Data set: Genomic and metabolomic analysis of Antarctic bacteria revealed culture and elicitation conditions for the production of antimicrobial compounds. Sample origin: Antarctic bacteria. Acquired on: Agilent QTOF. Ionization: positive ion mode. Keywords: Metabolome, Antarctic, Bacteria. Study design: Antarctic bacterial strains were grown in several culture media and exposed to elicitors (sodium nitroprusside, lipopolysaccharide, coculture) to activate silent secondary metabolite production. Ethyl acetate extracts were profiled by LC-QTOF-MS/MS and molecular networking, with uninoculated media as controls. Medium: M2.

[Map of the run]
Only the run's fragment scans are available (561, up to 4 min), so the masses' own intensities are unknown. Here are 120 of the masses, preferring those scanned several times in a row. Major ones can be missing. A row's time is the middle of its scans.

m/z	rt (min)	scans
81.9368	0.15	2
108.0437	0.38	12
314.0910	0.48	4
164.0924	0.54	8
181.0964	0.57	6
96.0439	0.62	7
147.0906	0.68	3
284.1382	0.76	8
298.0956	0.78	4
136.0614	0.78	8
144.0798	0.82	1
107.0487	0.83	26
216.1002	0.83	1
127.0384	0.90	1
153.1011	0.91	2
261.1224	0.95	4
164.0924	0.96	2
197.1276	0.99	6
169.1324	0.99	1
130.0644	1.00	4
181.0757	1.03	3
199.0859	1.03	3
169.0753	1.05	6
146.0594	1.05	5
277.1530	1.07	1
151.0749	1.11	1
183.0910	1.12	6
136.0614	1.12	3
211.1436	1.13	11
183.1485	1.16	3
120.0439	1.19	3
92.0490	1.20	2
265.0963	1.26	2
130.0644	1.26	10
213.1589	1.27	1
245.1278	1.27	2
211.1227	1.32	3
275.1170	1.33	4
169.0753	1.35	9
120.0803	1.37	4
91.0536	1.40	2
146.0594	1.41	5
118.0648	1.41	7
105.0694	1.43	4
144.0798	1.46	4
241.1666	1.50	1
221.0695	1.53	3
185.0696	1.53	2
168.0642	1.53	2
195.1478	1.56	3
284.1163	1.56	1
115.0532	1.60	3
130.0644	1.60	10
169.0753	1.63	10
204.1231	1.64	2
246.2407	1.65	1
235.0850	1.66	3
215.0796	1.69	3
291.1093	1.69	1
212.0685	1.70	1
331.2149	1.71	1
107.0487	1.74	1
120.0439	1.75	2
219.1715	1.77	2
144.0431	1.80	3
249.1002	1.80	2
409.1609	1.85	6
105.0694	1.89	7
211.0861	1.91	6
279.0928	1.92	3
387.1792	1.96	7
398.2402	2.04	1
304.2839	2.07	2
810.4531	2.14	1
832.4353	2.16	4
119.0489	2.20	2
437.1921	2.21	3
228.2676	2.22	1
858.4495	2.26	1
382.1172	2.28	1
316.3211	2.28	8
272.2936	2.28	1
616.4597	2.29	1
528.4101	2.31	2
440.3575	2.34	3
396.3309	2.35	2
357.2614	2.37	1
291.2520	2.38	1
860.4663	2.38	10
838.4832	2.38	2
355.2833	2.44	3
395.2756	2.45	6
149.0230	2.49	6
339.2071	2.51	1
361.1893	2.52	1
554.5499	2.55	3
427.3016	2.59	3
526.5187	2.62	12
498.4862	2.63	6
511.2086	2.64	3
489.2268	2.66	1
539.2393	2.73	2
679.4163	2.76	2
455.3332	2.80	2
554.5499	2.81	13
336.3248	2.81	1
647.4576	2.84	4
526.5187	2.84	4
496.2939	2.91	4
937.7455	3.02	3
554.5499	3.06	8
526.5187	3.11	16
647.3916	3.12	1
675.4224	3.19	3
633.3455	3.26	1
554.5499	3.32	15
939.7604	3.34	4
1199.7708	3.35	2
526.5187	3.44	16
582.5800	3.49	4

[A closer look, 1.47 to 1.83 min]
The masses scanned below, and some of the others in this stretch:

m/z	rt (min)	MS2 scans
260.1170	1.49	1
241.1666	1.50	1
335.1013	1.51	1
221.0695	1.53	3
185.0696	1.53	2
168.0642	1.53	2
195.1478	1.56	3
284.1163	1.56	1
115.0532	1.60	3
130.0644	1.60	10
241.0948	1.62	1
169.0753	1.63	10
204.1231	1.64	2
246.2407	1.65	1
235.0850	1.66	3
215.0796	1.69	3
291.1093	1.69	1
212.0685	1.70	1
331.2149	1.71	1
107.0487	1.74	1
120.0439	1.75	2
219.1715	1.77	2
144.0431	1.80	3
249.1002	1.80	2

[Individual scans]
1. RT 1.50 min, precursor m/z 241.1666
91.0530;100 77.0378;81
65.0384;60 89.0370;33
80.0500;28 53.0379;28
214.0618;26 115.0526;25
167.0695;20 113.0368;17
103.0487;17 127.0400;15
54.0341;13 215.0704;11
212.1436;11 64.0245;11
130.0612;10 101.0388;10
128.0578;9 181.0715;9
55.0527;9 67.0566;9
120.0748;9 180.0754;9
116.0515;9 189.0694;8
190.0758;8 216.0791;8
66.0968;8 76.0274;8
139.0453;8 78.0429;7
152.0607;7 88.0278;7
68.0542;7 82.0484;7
By mass alone: 103.0487 C3H7N2O2+, 80.0500 C5H6N+, 65.0384 C5H5+, 55.0527 C4H7+, 54.0341 C3H4N+. Candidate ion formulas, none certain: C16H21N2+, score 0.18. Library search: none.

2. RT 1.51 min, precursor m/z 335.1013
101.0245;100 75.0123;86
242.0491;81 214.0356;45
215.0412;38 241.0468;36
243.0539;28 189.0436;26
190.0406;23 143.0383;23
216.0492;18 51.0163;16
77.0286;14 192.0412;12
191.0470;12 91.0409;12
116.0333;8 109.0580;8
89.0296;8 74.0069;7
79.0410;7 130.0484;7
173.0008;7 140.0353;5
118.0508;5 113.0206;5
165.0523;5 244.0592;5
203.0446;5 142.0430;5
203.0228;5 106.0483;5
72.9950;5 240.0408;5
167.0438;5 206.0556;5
Precursor loses C6H10O4 to 189.0436. By mass alone: 116.0333 C4H6NO3+. No formula scored well. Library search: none.

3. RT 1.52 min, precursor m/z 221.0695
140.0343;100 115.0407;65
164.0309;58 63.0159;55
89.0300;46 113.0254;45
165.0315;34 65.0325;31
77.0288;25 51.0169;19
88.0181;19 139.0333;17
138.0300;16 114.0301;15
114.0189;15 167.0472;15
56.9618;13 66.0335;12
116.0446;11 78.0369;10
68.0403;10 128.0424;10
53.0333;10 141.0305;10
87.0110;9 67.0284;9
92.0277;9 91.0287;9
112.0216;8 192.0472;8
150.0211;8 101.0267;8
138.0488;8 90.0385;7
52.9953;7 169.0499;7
Composition C14H9N2O+; not identified further. This scan alone may not settle the call. Some main peaks are unassigned, so the spectrum may be mixed.

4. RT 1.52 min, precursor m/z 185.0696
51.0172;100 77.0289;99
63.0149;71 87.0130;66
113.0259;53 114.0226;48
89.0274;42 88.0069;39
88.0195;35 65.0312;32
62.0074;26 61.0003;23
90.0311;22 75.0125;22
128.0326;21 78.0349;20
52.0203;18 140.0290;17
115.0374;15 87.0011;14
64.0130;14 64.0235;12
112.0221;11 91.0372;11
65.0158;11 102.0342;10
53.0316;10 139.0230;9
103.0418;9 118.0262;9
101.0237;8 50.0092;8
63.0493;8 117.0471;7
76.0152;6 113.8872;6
Composition C11H9N2O+; not identified further. This scan alone may not settle the call. Some main peaks are unassigned, so the spectrum may be mixed.

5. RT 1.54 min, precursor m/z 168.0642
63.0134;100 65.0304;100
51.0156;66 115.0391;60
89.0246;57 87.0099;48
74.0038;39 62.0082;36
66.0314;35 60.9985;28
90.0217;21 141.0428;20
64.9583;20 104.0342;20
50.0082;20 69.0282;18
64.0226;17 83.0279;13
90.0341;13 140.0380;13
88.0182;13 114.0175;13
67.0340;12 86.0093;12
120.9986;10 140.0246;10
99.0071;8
Tentative composition C8H10NO3+. This scan alone may not settle the call. Some main peaks are unassigned, so the spectrum may be mixed.

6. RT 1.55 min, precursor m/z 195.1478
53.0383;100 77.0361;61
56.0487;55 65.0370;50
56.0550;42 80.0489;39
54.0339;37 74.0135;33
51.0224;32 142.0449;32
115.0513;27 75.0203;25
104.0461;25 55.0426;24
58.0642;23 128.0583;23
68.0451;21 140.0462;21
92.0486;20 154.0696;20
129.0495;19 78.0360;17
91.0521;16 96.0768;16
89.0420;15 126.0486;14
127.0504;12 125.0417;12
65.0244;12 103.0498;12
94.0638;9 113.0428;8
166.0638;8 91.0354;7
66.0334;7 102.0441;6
Tentative composition C11H19N2O+. This scan alone may not settle the call. Some main peaks are unassigned, so the spectrum may be mixed.

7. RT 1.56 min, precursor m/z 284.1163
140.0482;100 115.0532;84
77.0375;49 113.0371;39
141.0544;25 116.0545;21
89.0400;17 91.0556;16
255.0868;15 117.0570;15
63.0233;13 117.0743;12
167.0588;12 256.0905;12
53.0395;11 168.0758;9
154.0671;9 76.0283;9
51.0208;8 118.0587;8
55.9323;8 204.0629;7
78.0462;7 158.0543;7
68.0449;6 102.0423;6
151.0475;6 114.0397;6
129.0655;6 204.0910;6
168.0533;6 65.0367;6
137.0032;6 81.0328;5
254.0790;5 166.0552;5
C19H14N3+; most likely C19H13N3 as [M+H]+. No structure assigned. (p = 0.94).
Ranked candidates for C19H13N3 [M+H]+: Eudistomin U, c1ccc2c(-c3nccc4c3[nH]c3ccccc34)c[nH]c2c1 (0.11); Marinoquinoline E, c1ccc2c(c1)nc(-c1c[nH]c3ccccc13)c1[nH]ccc12 (0.10); not listed (0.79)
Peak formulas, by exact mass: 53.0395 = C4H5+; 63.0233 = C5H3+; 77.0375 = C6H5+; 113.0371 = C9H5+ (loss of C10H9N3); 115.0532 = C9H7+ (loss of C10H7N3); 140.0482 = C10H6N+ (loss of C9H8N2); 167.0588 = C11H7N2+ (loss of C8H7N)

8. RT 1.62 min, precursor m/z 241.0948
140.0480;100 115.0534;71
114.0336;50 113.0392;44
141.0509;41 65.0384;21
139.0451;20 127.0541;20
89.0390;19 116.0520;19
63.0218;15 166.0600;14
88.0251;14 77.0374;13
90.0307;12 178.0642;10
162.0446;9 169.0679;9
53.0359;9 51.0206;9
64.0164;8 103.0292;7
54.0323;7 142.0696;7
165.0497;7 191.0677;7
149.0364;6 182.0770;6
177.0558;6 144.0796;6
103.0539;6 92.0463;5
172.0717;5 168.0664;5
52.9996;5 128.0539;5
Tentative composition C14H13N2O2+. This scan alone may not settle the call. (p = 0.70).
Ranked candidates for C14H12N2O2 [M+H]+: CCOC(=O)c1cc2c(cn1)[nH]c1ccccc12 (0.21); ethyl (E)-2-cyano-3-(1H-indol-3-yl)prop-2-enoate, CCOC(=O)C(C#N)=Cc1c[nH]c2ccccc12 (0.03); not listed (0.76)
Peak formulas, by exact mass: 54.0323 = C3H4N+ (loss of C11H9NO2); 63.0218 = C5H3+ (loss of C9H10N2O2); 64.0164 = C4H2N+ (loss of C10H11NO2); 65.0384 = C5H5+ (loss of C9H8N2O2); 77.0374 = C6H5+ (loss of C8H8N2O2); 89.0390 = C7H5+ (loss of C7H8N2O2); 103.0539 = C8H7+ (loss of C6H6N2O2); 113.0392 = C9H5+ (loss of C5H8N2O2); 115.0534 = C9H7+ (loss of C5H6N2O2); 127.0541 = C10H7+ (loss of C4H6N2O2); 140.0480 = C10H6N+ (loss of C4H7NO2); 144.0796 = C10H10N+ (loss of C4H3NO2); 178.0642 = C13H8N+ (loss of CH5NO2)

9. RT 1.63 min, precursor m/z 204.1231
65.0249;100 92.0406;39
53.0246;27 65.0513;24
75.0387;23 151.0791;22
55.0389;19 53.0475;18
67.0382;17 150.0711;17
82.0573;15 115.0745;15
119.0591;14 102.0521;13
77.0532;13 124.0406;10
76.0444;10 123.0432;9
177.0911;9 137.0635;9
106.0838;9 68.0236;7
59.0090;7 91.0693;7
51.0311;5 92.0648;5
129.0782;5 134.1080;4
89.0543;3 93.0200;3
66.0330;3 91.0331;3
Tentative composition C10H14N5+. This scan alone may not settle the call. Some main peaks are unassigned, so the spectrum may be mixed.

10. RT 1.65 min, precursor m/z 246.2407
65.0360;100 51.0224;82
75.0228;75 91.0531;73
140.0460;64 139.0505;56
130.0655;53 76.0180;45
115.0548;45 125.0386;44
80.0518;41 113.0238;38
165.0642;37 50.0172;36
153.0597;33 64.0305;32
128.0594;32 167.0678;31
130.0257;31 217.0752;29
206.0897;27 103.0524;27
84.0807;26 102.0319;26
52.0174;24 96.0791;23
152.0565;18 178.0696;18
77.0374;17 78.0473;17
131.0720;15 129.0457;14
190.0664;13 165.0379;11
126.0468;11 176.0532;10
Tentative composition C14H32NO2+. This scan alone may not settle the call. Some main peaks are unassigned, so the spectrum may be mixed.

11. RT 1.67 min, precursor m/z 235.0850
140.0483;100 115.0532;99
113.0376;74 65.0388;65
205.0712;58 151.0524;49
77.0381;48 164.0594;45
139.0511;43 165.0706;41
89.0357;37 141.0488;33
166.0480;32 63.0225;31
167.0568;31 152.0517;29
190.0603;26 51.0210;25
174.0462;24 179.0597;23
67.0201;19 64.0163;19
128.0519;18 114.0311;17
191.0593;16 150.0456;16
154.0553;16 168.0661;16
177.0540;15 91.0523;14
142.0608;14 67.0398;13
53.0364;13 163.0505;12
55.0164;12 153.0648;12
C15H11N2O+; most likely C15H10N2O as [M+H]+. No structure assigned. This scan alone may not settle the call. (p = 0.87).
Ranked candidates for C15H10N2O [M+H]+: Cc1cc(=O)c2nccc3c4ccccc4n1c23 (0.14); not listed (0.86)
Peak formulas, by exact mass: 55.0164 = C3H3O+ (loss of C12H8N2); 63.0225 = C5H3+ (loss of C10H8N2O); 64.0163 = C4H2N+ (loss of C11H9NO); 65.0388 = C5H5+ (loss of C10H6N2O); 77.0381 = C6H5+ (loss of C9H6N2O); 91.0523 = C7H7+ (loss of C8H4N2O); 113.0376 = C9H5+ (loss of C6H6N2O); 115.0532 = C9H7+ (loss of C6H4N2O); 140.0483 = C10H6N+ (loss of C5H5NO); 151.0524 = C12H7+ (loss of C3H4N2O); 165.0706 = C13H9+ (loss of C2H2N2O); 179.0597 = C12H7N2+ (loss of C3H4O); 191.0593 = C13H7N2+ (loss of C2H4O)

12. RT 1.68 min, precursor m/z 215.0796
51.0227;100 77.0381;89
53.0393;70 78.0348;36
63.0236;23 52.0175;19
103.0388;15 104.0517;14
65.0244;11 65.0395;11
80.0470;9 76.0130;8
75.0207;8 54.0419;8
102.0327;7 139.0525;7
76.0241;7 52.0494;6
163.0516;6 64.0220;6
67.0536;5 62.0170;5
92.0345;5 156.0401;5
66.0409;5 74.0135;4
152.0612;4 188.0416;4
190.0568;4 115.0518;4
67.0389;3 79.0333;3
Tentative composition C12H11N2O2+. (p = 0.51).
Peak formulas, by exact mass: 51.0227 = C4H3+ (loss of C8H8N2O2); 52.0175 = C3H2N+ (loss of C9H9NO2); 53.0393 = C4H5+ (loss of C8H6N2O2); 63.0236 = C5H3+ (loss of C7H8N2O2); 65.0395 = C5H5+ (loss of C7H6N2O2); 67.0536 = C5H7+ (loss of C7H4N2O2); 77.0381 = C6H5+ (loss of C6H6N2O2); 78.0348 = C5H4N+ (loss of C7H7NO2); 102.0327 = C7H4N+ (loss of C5H7NO2); 139.0525 = C11H7+ (loss of CH4N2O2)

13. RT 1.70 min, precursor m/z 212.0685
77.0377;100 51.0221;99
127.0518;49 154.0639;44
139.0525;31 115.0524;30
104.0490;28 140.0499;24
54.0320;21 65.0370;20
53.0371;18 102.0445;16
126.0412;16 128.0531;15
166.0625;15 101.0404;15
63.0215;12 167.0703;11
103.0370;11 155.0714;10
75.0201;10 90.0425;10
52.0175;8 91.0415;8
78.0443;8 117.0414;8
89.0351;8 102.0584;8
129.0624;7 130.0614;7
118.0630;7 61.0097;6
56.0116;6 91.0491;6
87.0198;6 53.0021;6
C13H10NO2+; most likely C13H9NO2 as [M+H]+. No structure assigned. This scan alone may not settle the call. (p = 0.72).
Peak formulas, by exact mass: 51.0221 = C4H3+ (loss of C9H7NO2); 52.0175 = C3H2N+ (loss of C10H8O2); 53.0021 = C3HO+ (loss of C10H9NO); 53.0371 = C4H5+ (loss of C9H5NO2); 54.0320 = C3H4N+ (loss of C10H6O2); 56.0116 = C2H2NO+ (loss of C11H8O); 63.0215 = C5H3+ (loss of C8H7NO2); 65.0370 = C5H5+ (loss of C8H5NO2); 77.0377 = C6H5+ (loss of C7H5NO2); 104.0490 = C7H6N+ (loss of C6H4O2); 115.0524 = C9H7+ (loss of C4H3NO2); 139.0525 = C11H7+ (loss of C2H3NO2); 140.0499 = C10H6N+ (loss of C3H4O2); 154.0639 = C11H8N+ (loss of C2H2O2)

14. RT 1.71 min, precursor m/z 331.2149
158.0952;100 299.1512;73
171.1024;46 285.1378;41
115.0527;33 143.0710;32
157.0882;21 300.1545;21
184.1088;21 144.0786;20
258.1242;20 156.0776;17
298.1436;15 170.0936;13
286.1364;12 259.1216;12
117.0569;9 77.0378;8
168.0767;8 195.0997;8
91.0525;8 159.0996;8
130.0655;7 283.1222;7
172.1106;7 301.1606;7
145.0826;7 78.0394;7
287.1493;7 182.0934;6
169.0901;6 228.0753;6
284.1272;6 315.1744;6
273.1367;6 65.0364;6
Tentatively CN1C(=CC2=[N+](C)c3ccccc3C2(C)C)C(C)(C)c2ccccc21 (C23H27N2, [M]+). (p = 0.60).
Ranked candidates for C23H27N2 [M]+: CN1C(=CC2=[N+](C)c3ccccc3C2(C)C)C(C)(C)c2ccccc21 (0.60); not listed (0.40)
Peak formulas, by exact mass: 77.0378 = C6H5+; 91.0525 = C7H7+; 115.0527 = C9H7+; 130.0655 = C9H8N+; 158.0952 = C11H12N+ (loss of C12H15N); 172.1106 = C12H14N+ (loss of C11H13N); 258.1242 = C19H16N+ (loss of C4H11N); 259.1216 = C18H15N2+ (loss of C5H12); 273.1367 = C19H17N2+ (loss of C4H10)

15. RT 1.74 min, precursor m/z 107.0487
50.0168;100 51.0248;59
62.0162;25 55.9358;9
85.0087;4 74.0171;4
Composition C7H7O+; not identified further. This scan alone may not settle the call. Some main peaks are unassigned, so the spectrum may be mixed.

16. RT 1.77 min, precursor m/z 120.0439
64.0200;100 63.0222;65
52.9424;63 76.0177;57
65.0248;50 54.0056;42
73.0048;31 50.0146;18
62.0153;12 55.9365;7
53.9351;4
Composition C7H6NO+; not identified further. This scan alone may not settle the call. Some main peaks are unassigned, so the spectrum may be mixed.

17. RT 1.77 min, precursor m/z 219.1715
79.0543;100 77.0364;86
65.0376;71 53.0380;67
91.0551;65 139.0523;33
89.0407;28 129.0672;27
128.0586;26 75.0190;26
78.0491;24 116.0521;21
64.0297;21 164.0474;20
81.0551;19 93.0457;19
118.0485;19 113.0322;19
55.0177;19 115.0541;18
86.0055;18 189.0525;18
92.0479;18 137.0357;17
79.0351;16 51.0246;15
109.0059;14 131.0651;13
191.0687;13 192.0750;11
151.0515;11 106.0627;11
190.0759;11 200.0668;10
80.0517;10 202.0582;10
Composition C15H23O+; not identified further. This scan alone may not settle the call. Some main peaks are unassigned, so the spectrum may be mixed.

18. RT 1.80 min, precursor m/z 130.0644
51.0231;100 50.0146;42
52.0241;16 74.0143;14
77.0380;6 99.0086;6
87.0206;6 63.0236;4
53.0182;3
[M+H]+ of C9H7N. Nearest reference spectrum Quinoline, c1ccc2ncccc2c1; the fit is partial, so an isomer is as likely. Belongs to Organoheterocyclic compounds > Quinolines and derivatives.
Peak formulas, by exact mass: 51.0231 = C4H3+ (loss of C5H5N); 63.0236 = C5H3+ (loss of C4H5N); 77.0380 = C6H5+ (loss of C3H3N)

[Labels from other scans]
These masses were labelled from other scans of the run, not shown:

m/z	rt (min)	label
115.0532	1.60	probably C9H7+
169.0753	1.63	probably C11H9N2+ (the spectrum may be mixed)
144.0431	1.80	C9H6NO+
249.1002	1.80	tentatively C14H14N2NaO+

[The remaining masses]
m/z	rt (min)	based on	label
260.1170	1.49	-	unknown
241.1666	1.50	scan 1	unknown
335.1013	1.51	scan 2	unknown
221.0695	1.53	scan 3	probably C14H9N2O+ (the spectrum may be mixed)
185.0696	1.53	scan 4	probably C11H9N2O+ (the spectrum may be mixed)
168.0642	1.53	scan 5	tentatively C8H10NO3+ (the spectrum may be mixed)
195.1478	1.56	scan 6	tentatively C11H19N2O+ (the spectrum may be mixed)
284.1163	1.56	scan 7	probably C19H13N3 [M+H]+
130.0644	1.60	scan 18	tentatively Quinoline or an isomer, C9H7N [M+H]+
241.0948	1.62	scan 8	tentatively C14H13N2O2+
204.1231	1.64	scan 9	tentatively C10H14N5+ (the spectrum may be mixed)
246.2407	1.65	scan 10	tentatively C14H32NO2+ (the spectrum may be mixed)
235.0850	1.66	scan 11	probably C15H10N2O [M+H]+
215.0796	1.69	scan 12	tentatively C12H11N2O2+
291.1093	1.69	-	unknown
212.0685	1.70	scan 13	probably C13H9NO2 [M+H]+
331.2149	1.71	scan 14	tentatively CN1C(=CC2=[N+](C)c3ccccc3C2(C)C)C(C)(C)c2ccccc21, C23H27N2 [M]+, usually a lab contaminant
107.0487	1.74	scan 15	probably C7H7O+ (the spectrum may be mixed)
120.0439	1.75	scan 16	probably C7H6NO+ (the spectrum may be mixed)
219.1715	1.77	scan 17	probably C15H23O+ (the spectrum may be mixed)